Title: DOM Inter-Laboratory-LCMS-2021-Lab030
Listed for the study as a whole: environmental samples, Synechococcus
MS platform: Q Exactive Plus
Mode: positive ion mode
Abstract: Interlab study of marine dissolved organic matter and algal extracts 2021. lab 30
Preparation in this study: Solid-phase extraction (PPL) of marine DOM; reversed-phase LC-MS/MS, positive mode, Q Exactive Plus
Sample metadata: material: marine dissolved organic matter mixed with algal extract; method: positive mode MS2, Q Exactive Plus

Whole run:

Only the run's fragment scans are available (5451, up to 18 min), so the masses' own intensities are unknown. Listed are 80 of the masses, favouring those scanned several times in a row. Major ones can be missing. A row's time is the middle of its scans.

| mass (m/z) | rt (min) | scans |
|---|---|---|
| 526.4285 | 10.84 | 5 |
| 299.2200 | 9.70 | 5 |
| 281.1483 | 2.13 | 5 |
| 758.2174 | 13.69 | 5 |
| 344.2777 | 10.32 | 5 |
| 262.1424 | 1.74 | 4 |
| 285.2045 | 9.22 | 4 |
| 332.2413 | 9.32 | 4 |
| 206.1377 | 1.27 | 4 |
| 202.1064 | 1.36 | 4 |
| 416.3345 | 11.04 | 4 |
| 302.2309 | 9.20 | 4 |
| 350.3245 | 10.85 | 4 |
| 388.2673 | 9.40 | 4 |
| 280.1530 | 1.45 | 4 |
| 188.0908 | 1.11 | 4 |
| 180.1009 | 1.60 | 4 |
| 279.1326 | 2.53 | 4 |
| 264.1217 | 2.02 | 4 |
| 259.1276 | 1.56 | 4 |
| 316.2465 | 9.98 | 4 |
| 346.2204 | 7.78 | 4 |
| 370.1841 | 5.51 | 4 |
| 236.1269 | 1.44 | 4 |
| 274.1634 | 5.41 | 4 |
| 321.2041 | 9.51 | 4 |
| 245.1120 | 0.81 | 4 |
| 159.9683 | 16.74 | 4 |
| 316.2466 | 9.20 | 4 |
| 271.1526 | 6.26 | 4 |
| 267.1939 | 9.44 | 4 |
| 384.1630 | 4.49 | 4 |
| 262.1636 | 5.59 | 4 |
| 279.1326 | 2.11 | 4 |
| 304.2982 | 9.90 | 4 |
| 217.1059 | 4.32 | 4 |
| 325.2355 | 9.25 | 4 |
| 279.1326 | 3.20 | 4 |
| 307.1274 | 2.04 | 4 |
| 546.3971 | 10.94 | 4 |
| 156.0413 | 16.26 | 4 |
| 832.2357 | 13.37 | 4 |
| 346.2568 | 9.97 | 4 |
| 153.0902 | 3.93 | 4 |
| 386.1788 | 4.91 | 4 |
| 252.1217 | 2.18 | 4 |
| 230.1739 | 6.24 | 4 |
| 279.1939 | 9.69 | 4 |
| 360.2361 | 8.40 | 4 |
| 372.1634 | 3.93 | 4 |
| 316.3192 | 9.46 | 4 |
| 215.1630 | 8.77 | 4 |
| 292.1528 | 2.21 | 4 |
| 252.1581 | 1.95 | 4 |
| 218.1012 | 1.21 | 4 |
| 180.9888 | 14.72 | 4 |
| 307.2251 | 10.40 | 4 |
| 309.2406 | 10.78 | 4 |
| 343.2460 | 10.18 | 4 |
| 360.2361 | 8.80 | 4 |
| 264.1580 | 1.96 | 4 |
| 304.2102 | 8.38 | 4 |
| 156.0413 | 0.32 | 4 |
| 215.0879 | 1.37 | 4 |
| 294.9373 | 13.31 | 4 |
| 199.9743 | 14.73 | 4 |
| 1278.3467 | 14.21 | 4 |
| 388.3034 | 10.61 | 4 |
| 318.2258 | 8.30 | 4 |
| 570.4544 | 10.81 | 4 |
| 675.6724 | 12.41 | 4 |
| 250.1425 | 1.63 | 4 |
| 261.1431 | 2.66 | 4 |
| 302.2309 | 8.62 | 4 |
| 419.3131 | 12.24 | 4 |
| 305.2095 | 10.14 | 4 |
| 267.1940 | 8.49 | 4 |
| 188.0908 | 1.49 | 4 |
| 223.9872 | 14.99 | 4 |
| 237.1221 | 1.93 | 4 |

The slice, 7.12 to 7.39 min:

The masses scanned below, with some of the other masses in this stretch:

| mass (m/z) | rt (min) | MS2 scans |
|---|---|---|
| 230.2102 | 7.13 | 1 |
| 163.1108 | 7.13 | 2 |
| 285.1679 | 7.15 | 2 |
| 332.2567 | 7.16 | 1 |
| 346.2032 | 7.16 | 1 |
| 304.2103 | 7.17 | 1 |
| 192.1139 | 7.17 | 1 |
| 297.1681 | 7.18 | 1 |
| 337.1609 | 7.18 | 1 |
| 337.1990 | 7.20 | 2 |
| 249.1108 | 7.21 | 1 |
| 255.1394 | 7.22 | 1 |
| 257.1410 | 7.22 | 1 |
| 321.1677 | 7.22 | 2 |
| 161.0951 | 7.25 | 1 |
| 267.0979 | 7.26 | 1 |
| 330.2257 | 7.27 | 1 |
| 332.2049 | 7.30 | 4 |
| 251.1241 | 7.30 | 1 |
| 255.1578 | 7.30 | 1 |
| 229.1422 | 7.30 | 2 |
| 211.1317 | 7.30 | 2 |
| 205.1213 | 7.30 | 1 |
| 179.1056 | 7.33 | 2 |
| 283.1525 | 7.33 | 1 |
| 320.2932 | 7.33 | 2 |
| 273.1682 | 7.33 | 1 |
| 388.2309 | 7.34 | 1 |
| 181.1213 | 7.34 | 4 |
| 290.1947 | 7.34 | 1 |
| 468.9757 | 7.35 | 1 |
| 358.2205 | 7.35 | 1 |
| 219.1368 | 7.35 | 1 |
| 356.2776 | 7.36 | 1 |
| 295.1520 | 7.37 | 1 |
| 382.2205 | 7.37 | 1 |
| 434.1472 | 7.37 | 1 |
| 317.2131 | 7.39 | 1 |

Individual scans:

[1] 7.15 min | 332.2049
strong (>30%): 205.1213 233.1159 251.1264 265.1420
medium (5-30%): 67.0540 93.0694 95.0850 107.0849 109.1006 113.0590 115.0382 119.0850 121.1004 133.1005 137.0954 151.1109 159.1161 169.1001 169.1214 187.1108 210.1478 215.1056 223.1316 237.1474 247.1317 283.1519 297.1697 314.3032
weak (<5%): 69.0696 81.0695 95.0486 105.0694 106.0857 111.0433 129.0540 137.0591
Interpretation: C16H30NO6+; most likely C16H26O6 as [M+NH4]+. No structure assigned. Estimated probability 0.97.
Annotated peaks:
  67.0540 C5H7+
  69.0696 C5H9+
  81.0695 C6H9+
  93.0694 C7H9+
  95.0486 C6H7O+
  95.0850 C7H11+
  105.0694 C8H9+
  107.0849 C8H11+
  109.1006 C8H13+
  111.0433 C6H7O2+
  113.0590 C6H9O2+
  115.0382 C5H7O3+
  119.0850 C9H11+
  129.0540 C6H9O3+
  133.1005 C10H13+
  137.0591 C8H9O2+
  137.0954 C9H13O+ (C7H17NO5 lost)
  151.1109 C10H15O+ (C6H15NO5 lost)
  159.1161 C12H15+
  169.1001 C13H13+
  169.1214 C10H17O2+ (C6H13NO4 lost)
  187.1108 C13H15O+
  205.1213 C13H17O2+
  210.1478 C12H20NO2+ (C4H10O4 lost)
  215.1056 C14H15O2+
  223.1316 C13H19O3+
  233.1159 C14H17O3+
  237.1474 C14H21O3+
  247.1317 C15H19O3+
  251.1264 C14H19O4+
  265.1420 C15H21O4+
  283.1519 C15H23O5+

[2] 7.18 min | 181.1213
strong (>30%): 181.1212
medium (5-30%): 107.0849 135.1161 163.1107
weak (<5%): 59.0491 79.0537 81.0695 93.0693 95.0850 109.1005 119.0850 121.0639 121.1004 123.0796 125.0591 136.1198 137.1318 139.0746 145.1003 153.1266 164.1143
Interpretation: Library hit: Dihydroactinidiolide; C11H16O2; [M+H]+; CC1(C)CCCC2(C)OC(=O)C=C12.
Annotated peaks:
  59.0491 C3H7O+ (C8H10O lost)
  81.0695 C6H9+ (C5H8O2 lost)
  93.0693 C7H9+ (C4H8O2 lost)
  95.0850 C7H11+ (C4H6O2 lost)
  107.0849 C8H11+ (C3H6O2 lost)
  109.1005 C8H13+ (C3H4O2 lost)
  119.0850 C9H11+ (C2H6O2 lost)
  123.0796 C8H11O+ (C3H6O lost)
  125.0591 C7H9O2+ (C4H8 lost)
  135.1161 C10H15+ (CH2O2 lost)
  137.1318 C10H17+ (CO2 lost)
  139.0746 C8H11O2+ (C3H6 lost)
  145.1003 C11H13+ (2 H2O lost)
  153.1266 C10H17O+ (CO lost)
  163.1107 C11H15O+ (H2O lost)
  181.1212 C11H17O2+ (precursor)

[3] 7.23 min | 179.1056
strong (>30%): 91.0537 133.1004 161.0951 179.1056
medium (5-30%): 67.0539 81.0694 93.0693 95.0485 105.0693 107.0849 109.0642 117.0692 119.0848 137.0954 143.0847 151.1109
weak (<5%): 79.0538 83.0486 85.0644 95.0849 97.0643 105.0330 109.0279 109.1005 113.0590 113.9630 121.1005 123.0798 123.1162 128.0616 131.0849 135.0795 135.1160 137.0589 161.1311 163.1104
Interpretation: The ion is C11H15O2+. Estimated probability 0.99.
Annotated peaks:
  67.0539 C5H7+ (C6H8O2 lost)
  79.0538 C6H7+ (C5H8O2 lost)
  81.0694 C6H9+ (C5H6O2 lost)
  83.0486 C5H7O+ (C6H8O lost)
  91.0537 C7H7+ (C4H8O2 lost)
  93.0693 C7H9+ (C4H6O2 lost)
  95.0485 C6H7O+ (C5H8O lost)
  105.0693 C8H9+ (C3H6O2 lost)
  107.0849 C8H11+ (C3H4O2 lost)
  109.0642 C7H9O+ (C4H6O lost)
  109.1005 C8H13+ (C3H2O2 lost)
  117.0692 C9H9+ (C2H6O2 lost)
  119.0848 C9H11+ (C2H4O2 lost)
  133.1004 C10H13+ (CH2O2 lost)
  135.0795 C9H11O+ (C2H4O lost)
  137.0954 C9H13O+ (C2H2O lost)
  143.0847 C11H11+ (2 H2O lost)
  151.1109 C10H15O+ (CO lost)
  161.0951 C11H13O+ (H2O lost)
  179.1056 C11H15O2+ (precursor)

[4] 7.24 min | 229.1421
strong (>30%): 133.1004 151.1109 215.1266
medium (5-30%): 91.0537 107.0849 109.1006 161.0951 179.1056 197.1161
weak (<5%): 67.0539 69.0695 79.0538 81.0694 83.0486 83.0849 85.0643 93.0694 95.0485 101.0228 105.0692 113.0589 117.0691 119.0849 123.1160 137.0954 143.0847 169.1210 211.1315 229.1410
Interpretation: The ion is C12H21O4+. Estimated probability 1.00.
Annotated peaks:
  67.0539 C5H7+ (C7H14O4 lost)
  91.0537 C7H7+
  105.0692 C8H9+
  107.0849 C8H11+ (C4H10O4 lost)
  109.1006 C8H13+ (C4H8O4 lost)
  119.0849 C9H11+
  133.1004 C10H13+
  151.1109 C10H15O+ (C2H6O3 lost)
  161.0951 C11H13O+
  179.1056 C11H15O2+
  197.1161 C11H17O3+ (CH4O lost)
  215.1266 C11H19O4+ (CH2 lost)
  229.1410 C12H21O4+ (precursor)

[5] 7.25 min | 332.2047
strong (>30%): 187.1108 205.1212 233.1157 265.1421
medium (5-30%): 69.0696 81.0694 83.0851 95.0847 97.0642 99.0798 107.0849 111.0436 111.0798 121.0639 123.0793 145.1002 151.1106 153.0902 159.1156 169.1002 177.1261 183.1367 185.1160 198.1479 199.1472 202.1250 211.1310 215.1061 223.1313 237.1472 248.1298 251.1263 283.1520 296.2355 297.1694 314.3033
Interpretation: Ion formula probably C16H30NO6+. Estimated probability 0.56.
Annotated peaks:
  69.0696 C5H9+
  81.0694 C6H9+
  83.0851 C6H11+
  95.0847 C7H11+
  97.0642 C6H9O+
  99.0798 C6H11O+
  107.0849 C8H11+
  111.0436 C6H7O2+
  111.0798 C7H11O+
  121.0639 C8H9O+
  123.0793 C8H11O+
  145.1002 C11H13+
  151.1106 C10H15O+ (C6H15NO5 lost)
  153.0902 C9H13O2+ (C7H17NO4 lost)
  159.1156 C12H15+
  169.1002 C13H13+
  177.1261 C12H17O+
  183.1367 C11H19O2+ (C5H11NO4 lost)
  185.1160 C10H17O3+ (C6H13NO3 lost)
  187.1108 C13H15O+
  198.1479 C11H20NO2+ (C5H10O4 lost)
  199.1472 C15H19+
  205.1212 C13H17O2+
  211.1310 C12H19O3+ (C4H11NO3 lost)
  215.1061 C14H15O2+
  223.1313 C13H19O3+
  233.1157 C14H17O3+
  237.1472 C14H21O3+
  251.1263 C14H19O4+
  265.1421 C15H21O4+
  283.1520 C15H23O5+

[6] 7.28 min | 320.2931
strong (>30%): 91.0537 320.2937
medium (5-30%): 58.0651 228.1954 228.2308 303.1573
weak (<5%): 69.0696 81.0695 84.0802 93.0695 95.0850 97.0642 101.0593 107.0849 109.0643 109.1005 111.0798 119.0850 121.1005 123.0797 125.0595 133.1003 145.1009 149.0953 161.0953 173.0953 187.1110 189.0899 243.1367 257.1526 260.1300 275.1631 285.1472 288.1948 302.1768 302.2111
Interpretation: C21H38NO+; most likely C21H38NO as [M]+. No structure assigned. Estimated probability 0.91.
Candidates for C21H38NO [M]+, with the chance of each:
  benzyl-(12-hydroxydodecyl)-dimethylazanium, C[N+](C)(CCCCCCCCCCCCO)Cc1ccccc1 (0.27)
  benzyl-(2-hydroxydodecyl)-dimethylazanium, CCCCCCCCCCC(O)C[N+](C)(C)Cc1ccccc1 (0.04)
  something else (0.69)
Annotated peaks:
  58.0651 C3H8N+
  91.0537 C7H7+
  119.0850 C9H11+
  228.2308 C14H30NO+ (C7H8 lost)
  320.2937 C21H38NO+ (precursor)

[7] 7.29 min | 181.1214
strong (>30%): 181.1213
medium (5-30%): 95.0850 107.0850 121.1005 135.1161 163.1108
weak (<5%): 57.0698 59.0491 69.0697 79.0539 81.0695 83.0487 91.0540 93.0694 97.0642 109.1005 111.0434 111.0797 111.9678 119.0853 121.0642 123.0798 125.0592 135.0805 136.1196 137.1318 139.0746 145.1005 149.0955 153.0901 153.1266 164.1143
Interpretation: [M+H]+ of Dihydroactinidiolide (C11H16O2); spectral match. O=C1C=C2C(C)(C)CCCC2(C)O1.
Annotated peaks:
  57.0698 C4H9+ (C7H8O2 lost)
  59.0491 C3H7O+ (C8H10O lost)
  69.0697 C5H9+ (C6H8O2 lost)
  79.0539 C6H7+ (C5H10O2 lost)
  81.0695 C6H9+ (C5H8O2 lost)
  91.0540 C7H7+ (C4H10O2 lost)
  93.0694 C7H9+ (C4H8O2 lost)
  95.0850 C7H11+ (C4H6O2 lost)
  97.0642 C6H9O+ (C5H8O lost)
  107.0850 C8H11+ (C3H6O2 lost)
  109.1005 C8H13+ (C3H4O2 lost)
  111.0434 C6H7O2+ (C5H10 lost)
  119.0853 C9H11+ (C2H6O2 lost)
  121.0642 C8H9O+ (C3H8O lost)
  123.0798 C8H11O+ (C3H6O lost)
  125.0592 C7H9O2+ (C4H8 lost)
  135.1161 C10H15+ (CH2O2 lost)
  137.1318 C10H17+ (CO2 lost)
  139.0746 C8H11O2+ (C3H6 lost)
  145.1005 C11H13+ (2 H2O lost)
  153.1266 C10H17O+ (CO lost)
  163.1108 C11H15O+ (H2O lost)
  181.1213 C11H17O2+ (precursor)

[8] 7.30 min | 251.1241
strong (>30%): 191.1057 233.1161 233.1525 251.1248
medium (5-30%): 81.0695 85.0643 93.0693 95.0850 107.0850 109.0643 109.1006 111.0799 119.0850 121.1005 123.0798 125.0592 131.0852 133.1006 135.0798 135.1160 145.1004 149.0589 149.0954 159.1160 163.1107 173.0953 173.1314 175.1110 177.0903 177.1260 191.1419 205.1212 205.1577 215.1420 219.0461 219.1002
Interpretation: C12H20NaO4+; most likely C12H20O4 as [M+Na]+. No structure assigned. Estimated probability 0.89.
Annotated peaks:
  81.0695 C6H9+ (C6H11NaO4 lost)
  85.0643 C5H9O+ (C7H11NaO3 lost)
  93.0693 C7H9+ (C5H11NaO4 lost)
  95.0850 C7H11+ (C5H9NaO4 lost)
  107.0850 C8H11+ (C4H9NaO4 lost)
  109.0643 C7H9O+ (C5H11NaO3 lost)
  109.1006 C8H13+ (C4H7NaO4 lost)
  111.0799 C7H11O+ (C5H9NaO3 lost)
  119.0850 C9H11+
  123.0798 C8H11O+ (C4H9NaO3 lost)
  125.0592 C7H9O2+ (C5H11NaO2 lost)
  131.0852 C10H11+
  133.1006 C10H13+
  135.0798 C9H11O+
  135.1160 C10H15+ (C2H5NaO4 lost)
  145.1004 C11H13+
  149.0589 C9H9O2+
  149.0954 C10H13O+
  159.1160 C12H15+
  163.1107 C11H15O+
  173.0953 C12H13O+
  175.1110 C12H15O+
  177.0903 C11H13O2+
  177.1260 C12H17O+
  191.1057 C12H15O2+
  251.1248 C12H20NaO4+ (precursor)

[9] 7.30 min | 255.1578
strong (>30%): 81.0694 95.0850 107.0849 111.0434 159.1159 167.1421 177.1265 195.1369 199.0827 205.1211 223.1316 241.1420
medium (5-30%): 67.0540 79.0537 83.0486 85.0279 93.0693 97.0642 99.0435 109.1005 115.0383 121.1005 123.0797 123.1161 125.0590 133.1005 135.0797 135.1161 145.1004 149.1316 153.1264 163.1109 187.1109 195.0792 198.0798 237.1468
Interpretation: The ion is C14H23O4+. Estimated probability 1.00.
Annotated peaks:
  67.0540 C5H7+ (C9H16O4 lost)
  79.0537 C6H7+ (C8H16O4 lost)
  81.0694 C6H9+ (C8H14O4 lost)
  83.0486 C5H7O+ (C9H16O3 lost)
  85.0279 C4H5O2+ (C10H18O2 lost)
  93.0693 C7H9+ (C7H14O4 lost)
  95.0850 C7H11+ (C7H12O4 lost)
  97.0642 C6H9O+ (C8H14O3 lost)
  99.0435 C5H7O2+ (C9H16O2 lost)
  107.0849 C8H11+ (C6H12O4 lost)
  109.1005 C8H13+ (C6H10O4 lost)
  111.0434 C6H7O2+ (C8H16O2 lost)
  115.0383 C5H7O3+ (C9H16O lost)
  123.0797 C8H11O+ (C6H12O3 lost)
  123.1161 C9H15+ (C5H8O4 lost)
  125.0590 C7H9O2+ (C7H14O2 lost)
  133.1005 C10H13+ (C4H10O4 lost)
  135.0797 C9H11O+ (C5H12O3 lost)
  135.1161 C10H15+ (C4H8O4 lost)
  145.1004 C11H13+
  149.1316 C11H17+ (C3H6O4 lost)
  153.1264 C10H17O+ (C4H6O3 lost)
  159.1159 C12H15+
  163.1109 C11H15O+ (C3H8O3 lost)
  167.1421 C11H19O+ (C3H4O3 lost)
  177.1265 C12H17O+ (C2H6O3 lost)
  187.1109 C13H15O+
  195.1369 C12H19O2+ (C2H4O2 lost)
  205.1211 C13H17O2+
  223.1316 C13H19O3+ (CH4O lost)
  237.1468 C14H21O3+ (H2O lost)
  241.1420 C13H21O4+ (CH2 lost)

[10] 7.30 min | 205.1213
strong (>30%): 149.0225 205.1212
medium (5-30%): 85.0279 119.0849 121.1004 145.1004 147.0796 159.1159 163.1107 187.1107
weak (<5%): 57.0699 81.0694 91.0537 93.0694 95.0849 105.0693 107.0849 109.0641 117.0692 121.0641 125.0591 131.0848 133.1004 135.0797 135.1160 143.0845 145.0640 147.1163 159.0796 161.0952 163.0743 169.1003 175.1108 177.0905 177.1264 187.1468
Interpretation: The ion is C13H17O2+. Estimated probability 0.99.
Annotated peaks:
  57.0699 C4H9+ (C9H8O2 lost)
  81.0694 C6H9+ (C7H8O2 lost)
  85.0279 C4H5O2+ (C9H12 lost)
  93.0694 C7H9+ (C6H8O2 lost)
  105.0693 C8H9+ (C5H8O2 lost)
  107.0849 C8H11+ (C5H6O2 lost)
  117.0692 C9H9+ (C4H8O2 lost)
  119.0849 C9H11+ (C4H6O2 lost)
  121.0641 C8H9O+ (C5H8O lost)
  131.0848 C10H11+ (C3H6O2 lost)
  133.1004 C10H13+ (C3H4O2 lost)
  135.1160 C10H15+ (C3H2O2 lost)
  145.1004 C11H13+ (C2H4O2 lost)
  147.0796 C10H11O+ (C3H6O lost)
  159.0796 C11H11O+ (C2H6O lost)
  159.1159 C12H15+ (CH2O2 lost)
  161.0952 C11H13O+ (C2H4O lost)
  163.1107 C11H15O+ (C2H2O lost)
  177.0905 C11H13O2+ (C2H4 lost)
  177.1264 C12H17O+ (CO lost)
  187.1107 C13H15O+ (H2O lost)
  205.1212 C13H17O2+ (precursor)

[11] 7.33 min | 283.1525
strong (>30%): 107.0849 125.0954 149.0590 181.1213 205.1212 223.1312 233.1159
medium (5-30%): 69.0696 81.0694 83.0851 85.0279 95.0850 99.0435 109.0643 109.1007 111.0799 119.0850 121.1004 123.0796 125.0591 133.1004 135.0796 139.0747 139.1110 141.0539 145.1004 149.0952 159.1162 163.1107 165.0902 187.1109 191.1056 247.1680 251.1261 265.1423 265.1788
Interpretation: The ion is C15H23O5+. Estimated probability 1.00.
Annotated peaks:
  69.0696 C5H9+
  81.0694 C6H9+
  83.0851 C6H11+
  85.0279 C4H5O2+ (C11H18O3 lost)
  95.0850 C7H11+ (C8H12O5 lost)
  99.0435 C5H7O2+ (C10H16O3 lost)
  107.0849 C8H11+ (C7H12O5 lost)
  109.0643 C7H9O+ (C8H14O4 lost)
  109.1007 C8H13+ (C7H10O5 lost)
  111.0799 C7H11O+ (C8H12O4 lost)
  119.0850 C9H11+ (C6H12O5 lost)
  123.0796 C8H11O+ (C7H12O4 lost)
  125.0591 C7H9O2+ (C8H14O3 lost)
  125.0954 C8H13O+ (C7H10O4 lost)
  133.1004 C10H13+ (C5H10O5 lost)
  135.0796 C9H11O+ (C6H12O4 lost)
  139.0747 C8H11O2+ (C7H12O3 lost)
  139.1110 C9H15O+ (C6H8O4 lost)
  141.0539 C7H9O3+ (C8H14O2 lost)
  145.1004 C11H13+ (C4H10O5 lost)
  149.0590 C9H9O2+ (C6H14O3 lost)
  149.0952 C10H13O+ (C5H10O4 lost)
  159.1162 C12H15+ (C3H8O5 lost)
  163.1107 C11H15O+ (C4H8O4 lost)
  165.0902 C10H13O2+ (C5H10O3 lost)
  181.1213 C11H17O2+ (C4H6O3 lost)
  187.1109 C13H15O+
  191.1056 C12H15O2+ (C3H8O3 lost)
  205.1212 C13H17O2+ (C2H6O3 lost)
  223.1312 C13H19O3+ (C2H4O2 lost)
  233.1159 C14H17O3+
  251.1261 C14H19O4+ (CH4O lost)
  265.1423 C15H21O4+ (H2O lost)

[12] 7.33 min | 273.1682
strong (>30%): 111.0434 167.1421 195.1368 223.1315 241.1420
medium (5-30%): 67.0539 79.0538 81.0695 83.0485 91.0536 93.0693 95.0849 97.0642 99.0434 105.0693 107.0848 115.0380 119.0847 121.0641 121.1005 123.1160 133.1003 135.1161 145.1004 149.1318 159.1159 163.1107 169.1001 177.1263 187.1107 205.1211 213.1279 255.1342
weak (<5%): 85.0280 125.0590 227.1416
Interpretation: C14H25O5+; most likely C14H24O5 as [M+H]+. No structure assigned. Estimated probability 1.00.
Annotated peaks:
  67.0539 C5H7+
  79.0538 C6H7+ (C8H18O5 lost)
  81.0695 C6H9+ (C8H16O5 lost)
  83.0485 C5H7O+ (C9H18O4 lost)
  85.0280 C4H5O2+ (C10H20O3 lost)
  91.0536 C7H7+
  93.0693 C7H9+ (C7H16O5 lost)
  95.0849 C7H11+ (C7H14O5 lost)
  97.0642 C6H9O+ (C8H16O4 lost)
  99.0434 C5H7O2+ (C9H18O3 lost)
  105.0693 C8H9+
  107.0848 C8H11+ (C6H14O5 lost)
  111.0434 C6H7O2+ (C8H18O3 lost)
  115.0380 C5H7O3+ (C9H18O2 lost)
  119.0847 C9H11+
  121.0641 C8H9O+
  123.1160 C9H15+ (C5H10O5 lost)
  125.0590 C7H9O2+ (C7H16O3 lost)
  133.1003 C10H13+
  135.1161 C10H15+ (C4H10O5 lost)
  145.1004 C11H13+
  149.1318 C11H17+ (C3H8O5 lost)
  159.1159 C12H15+
  163.1107 C11H15O+
  167.1421 C11H19O+ (C3H6O4 lost)
  169.1001 C13H13+
  177.1263 C12H17O+
  187.1107 C13H15O+
  195.1368 C12H19O2+ (C2H6O3 lost)
  205.1211 C13H17O2+
  223.1315 C13H19O3+
  241.1420 C13H21O4+ (CH4O lost)

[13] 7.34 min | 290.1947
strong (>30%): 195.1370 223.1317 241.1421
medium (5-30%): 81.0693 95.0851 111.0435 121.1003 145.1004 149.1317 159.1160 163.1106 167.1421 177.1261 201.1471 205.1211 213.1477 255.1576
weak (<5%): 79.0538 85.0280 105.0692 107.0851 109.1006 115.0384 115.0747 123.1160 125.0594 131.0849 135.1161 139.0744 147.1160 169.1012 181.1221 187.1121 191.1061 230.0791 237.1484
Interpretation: Elutes with scan 12, and together they fit one molecule, C14H24O5, as [M+H]+ there and [M+NH4]+ here. So this ion is probably C14H28NO5+.
Annotated peaks:
  81.0693 C6H9+
  95.0851 C7H11+ (C7H17NO5 lost)
  107.0851 C8H11+
  111.0435 C6H7O2+
  115.0747 C6H11O2+ (C8H17NO3 lost)
  135.1161 C10H15+
  145.1004 C11H13+
  149.1317 C11H17+
  159.1160 C12H15+
  163.1106 C11H15O+
  167.1421 C11H19O+ (C3H9NO4 lost)
  177.1261 C12H17O+
  181.1221 C11H17O2+
  191.1061 C12H15O2+
  195.1370 C12H19O2+
  201.1471 C11H21O3+ (C3H7NO2 lost)
  205.1211 C13H17O2+
  213.1477 C12H21O3+ (C2H7NO2 lost)
  223.1317 C13H19O3+
  241.1421 C13H21O4+
  255.1576 C14H23O4+ (H2O + NH3 lost)

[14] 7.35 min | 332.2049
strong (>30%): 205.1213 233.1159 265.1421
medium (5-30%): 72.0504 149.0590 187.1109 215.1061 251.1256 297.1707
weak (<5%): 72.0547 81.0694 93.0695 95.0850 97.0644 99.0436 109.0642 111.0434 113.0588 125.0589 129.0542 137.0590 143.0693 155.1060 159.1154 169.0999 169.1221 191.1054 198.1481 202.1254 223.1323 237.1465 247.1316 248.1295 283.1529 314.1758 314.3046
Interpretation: C16H30NO6+; most likely C16H26O6 as [M+NH4]+. No structure assigned. Estimated probability 0.97.
Annotated peaks:
  81.0694 C6H9+
  149.0590 C9H9O2+
  187.1109 C13H15O+
  198.1481 C11H20NO2+ (C5H10O4 lost)
  205.1213 C13H17O2+
  215.1061 C14H15O2+
  233.1159 C14H17O3+
  251.1256 C14H19O4+
  265.1421 C15H21O4+
  283.1529 C15H23O5+

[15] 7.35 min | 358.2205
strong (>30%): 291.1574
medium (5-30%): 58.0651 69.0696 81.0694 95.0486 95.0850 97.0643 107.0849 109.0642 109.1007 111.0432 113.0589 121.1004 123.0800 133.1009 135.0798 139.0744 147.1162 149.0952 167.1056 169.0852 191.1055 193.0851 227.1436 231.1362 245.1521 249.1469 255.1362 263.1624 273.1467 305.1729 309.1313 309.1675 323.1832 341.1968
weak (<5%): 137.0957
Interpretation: The ion is C18H32NO6+. Estimated probability 1.00.
Annotated peaks:
  69.0696 C5H9+
  81.0694 C6H9+
  95.0486 C6H7O+
  95.0850 C7H11+
  97.0643 C6H9O+
  107.0849 C8H11+
  109.0642 C7H9O+
  109.1007 C8H13+
  111.0432 C6H7O2+
  113.0589 C6H9O2+
  123.0800 C8H11O+
  133.1009 C10H13+
  135.0798 C9H11O+
  137.0957 C9H13O+
  139.0744 C8H11O2+
  147.1162 C11H15+
  149.0952 C10H13O+
  167.1056 C10H15O2+ (C8H17NO4 lost)
  169.0852 C9H13O3+ (C9H19NO3 lost)
  191.1055 C12H15O2+
  193.0851 C11H13O3+
  231.1362 C15H19O2+
  245.1521 C16H21O2+
  249.1469 C15H21O3+
  255.1362 C17H19O2+
  263.1624 C16H23O3+
  273.1467 C17H21O3+
  291.1574 C17H23O4+
  305.1729 C18H25O4+ (2 H2O + NH3 lost)
  309.1675 C17H25O5+
  323.1832 C18H27O5+ (H2O + NH3 lost)

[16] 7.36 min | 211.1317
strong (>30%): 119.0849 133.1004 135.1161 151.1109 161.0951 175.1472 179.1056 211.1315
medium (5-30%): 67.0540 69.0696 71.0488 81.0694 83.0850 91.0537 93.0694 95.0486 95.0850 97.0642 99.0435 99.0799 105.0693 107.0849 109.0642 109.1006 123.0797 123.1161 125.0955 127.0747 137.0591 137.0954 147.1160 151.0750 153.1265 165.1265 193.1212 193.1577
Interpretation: The ion is C12H19O3+. Estimated probability 1.00.
Annotated peaks:
  67.0540 C5H7+ (C7H12O3 lost)
  69.0696 C5H9+ (C7H10O3 lost)
  71.0488 C4H7O+ (C8H12O2 lost)
  81.0694 C6H9+ (C6H10O3 lost)
  83.0850 C6H11+ (C6H8O3 lost)
  91.0537 C7H7+ (C5H12O3 lost)
  93.0694 C7H9+ (C5H10O3 lost)
  95.0486 C6H7O+ (C6H12O2 lost)
  95.0850 C7H11+ (C5H8O3 lost)
  97.0642 C6H9O+ (C6H10O2 lost)
  99.0435 C5H7O2+ (C7H12O lost)
  99.0799 C6H11O+ (C6H8O2 lost)
  105.0693 C8H9+ (C4H10O3 lost)
  107.0849 C8H11+ (C4H8O3 lost)
  109.0642 C7H9O+ (C5H10O2 lost)
  109.1006 C8H13+ (C4H6O3 lost)
  119.0849 C9H11+ (C3H8O3 lost)
  123.0797 C8H11O+ (C4H8O2 lost)
  123.1161 C9H15+ (C3H4O3 lost)
  125.0955 C8H13O+ (C4H6O2 lost)
  127.0747 C7H11O2+ (C5H8O lost)
  133.1004 C10H13+ (C2H6O3 lost)
  135.1161 C10H15+ (C2H4O3 lost)
  137.0591 C8H9O2+ (C4H10O lost)
  137.0954 C9H13O+ (C3H6O2 lost)
  147.1160 C11H15+ (CH2O2 + H2O lost)
  151.0750 C9H11O2+ (C3H8O lost)
  151.1109 C10H15O+ (C2H4O2 lost)
  153.1265 C10H17O+ (C2H2O2 lost)
  161.0951 C11H13O+
  165.1265 C11H17O+ (CH2O2 lost)
  179.1056 C11H15O2+ (CH4O lost)
  193.1212 C12H17O2+ (H2O lost)
  211.1315 C12H19O3+ (precursor)

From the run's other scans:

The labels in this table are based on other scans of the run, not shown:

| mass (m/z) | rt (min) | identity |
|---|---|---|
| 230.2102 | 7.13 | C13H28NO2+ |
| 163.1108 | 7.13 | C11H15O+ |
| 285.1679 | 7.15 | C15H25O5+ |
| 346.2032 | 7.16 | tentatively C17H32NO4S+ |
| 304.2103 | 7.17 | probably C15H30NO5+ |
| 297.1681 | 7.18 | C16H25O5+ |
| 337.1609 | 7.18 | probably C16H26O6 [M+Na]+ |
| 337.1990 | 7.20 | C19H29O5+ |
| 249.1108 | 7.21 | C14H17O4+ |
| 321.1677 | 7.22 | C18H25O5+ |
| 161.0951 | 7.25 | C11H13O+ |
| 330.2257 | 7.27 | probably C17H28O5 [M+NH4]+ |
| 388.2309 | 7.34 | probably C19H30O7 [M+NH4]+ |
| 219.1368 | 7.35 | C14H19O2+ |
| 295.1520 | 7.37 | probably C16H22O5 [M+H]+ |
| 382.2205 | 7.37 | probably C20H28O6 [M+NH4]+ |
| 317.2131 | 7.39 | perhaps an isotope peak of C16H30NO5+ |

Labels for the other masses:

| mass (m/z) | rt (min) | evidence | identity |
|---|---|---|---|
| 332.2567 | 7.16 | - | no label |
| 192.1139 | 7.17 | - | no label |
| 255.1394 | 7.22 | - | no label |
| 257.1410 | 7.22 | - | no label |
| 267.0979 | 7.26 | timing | probably [M+K]+ of the molecule that gives 251.1241 (C12H20O4) |
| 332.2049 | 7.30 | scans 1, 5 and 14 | probably C16H26O6 [M+NH4]+ |
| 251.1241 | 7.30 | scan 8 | probably C12H20O4 [M+Na]+ |
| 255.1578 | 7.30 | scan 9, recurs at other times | C14H23O4+ (perhaps background, or a peak's tail) |
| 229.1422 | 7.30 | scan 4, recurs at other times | C12H21O4+ (perhaps background, or a peak's tail) |
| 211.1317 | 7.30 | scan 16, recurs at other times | C12H19O3+ (perhaps background, or a peak's tail) |
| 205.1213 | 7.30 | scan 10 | C13H17O2+ |
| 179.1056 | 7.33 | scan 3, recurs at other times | C11H15O2+ (perhaps background, or a peak's tail) |
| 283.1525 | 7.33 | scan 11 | C15H23O5+ |
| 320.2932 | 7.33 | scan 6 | probably C21H38NO [M]+ |
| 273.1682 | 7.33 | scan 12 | probably C14H24O5 [M+H]+ |
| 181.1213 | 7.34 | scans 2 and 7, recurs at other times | putatively Dihydroactinidiolide, C11H16O2 [M+H]+ (perhaps background, or a peak's tail) |
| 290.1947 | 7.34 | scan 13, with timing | probably [M+NH4]+ of the molecule that gives 273.1682 (C14H24O5) |
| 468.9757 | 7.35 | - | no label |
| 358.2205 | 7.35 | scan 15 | C18H32NO6+ |
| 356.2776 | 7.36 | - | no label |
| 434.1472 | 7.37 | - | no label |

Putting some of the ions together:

- At 7.30 min, 2 masses probably come from one molecule, C12H20O4: 251.1241 [M+Na]+ and 267.0979 [M+K]+.
- At 7.33 min, 2 masses probably come from one molecule, C14H24O5: 273.1682 [M+H]+ and 290.1947 [M+NH4]+.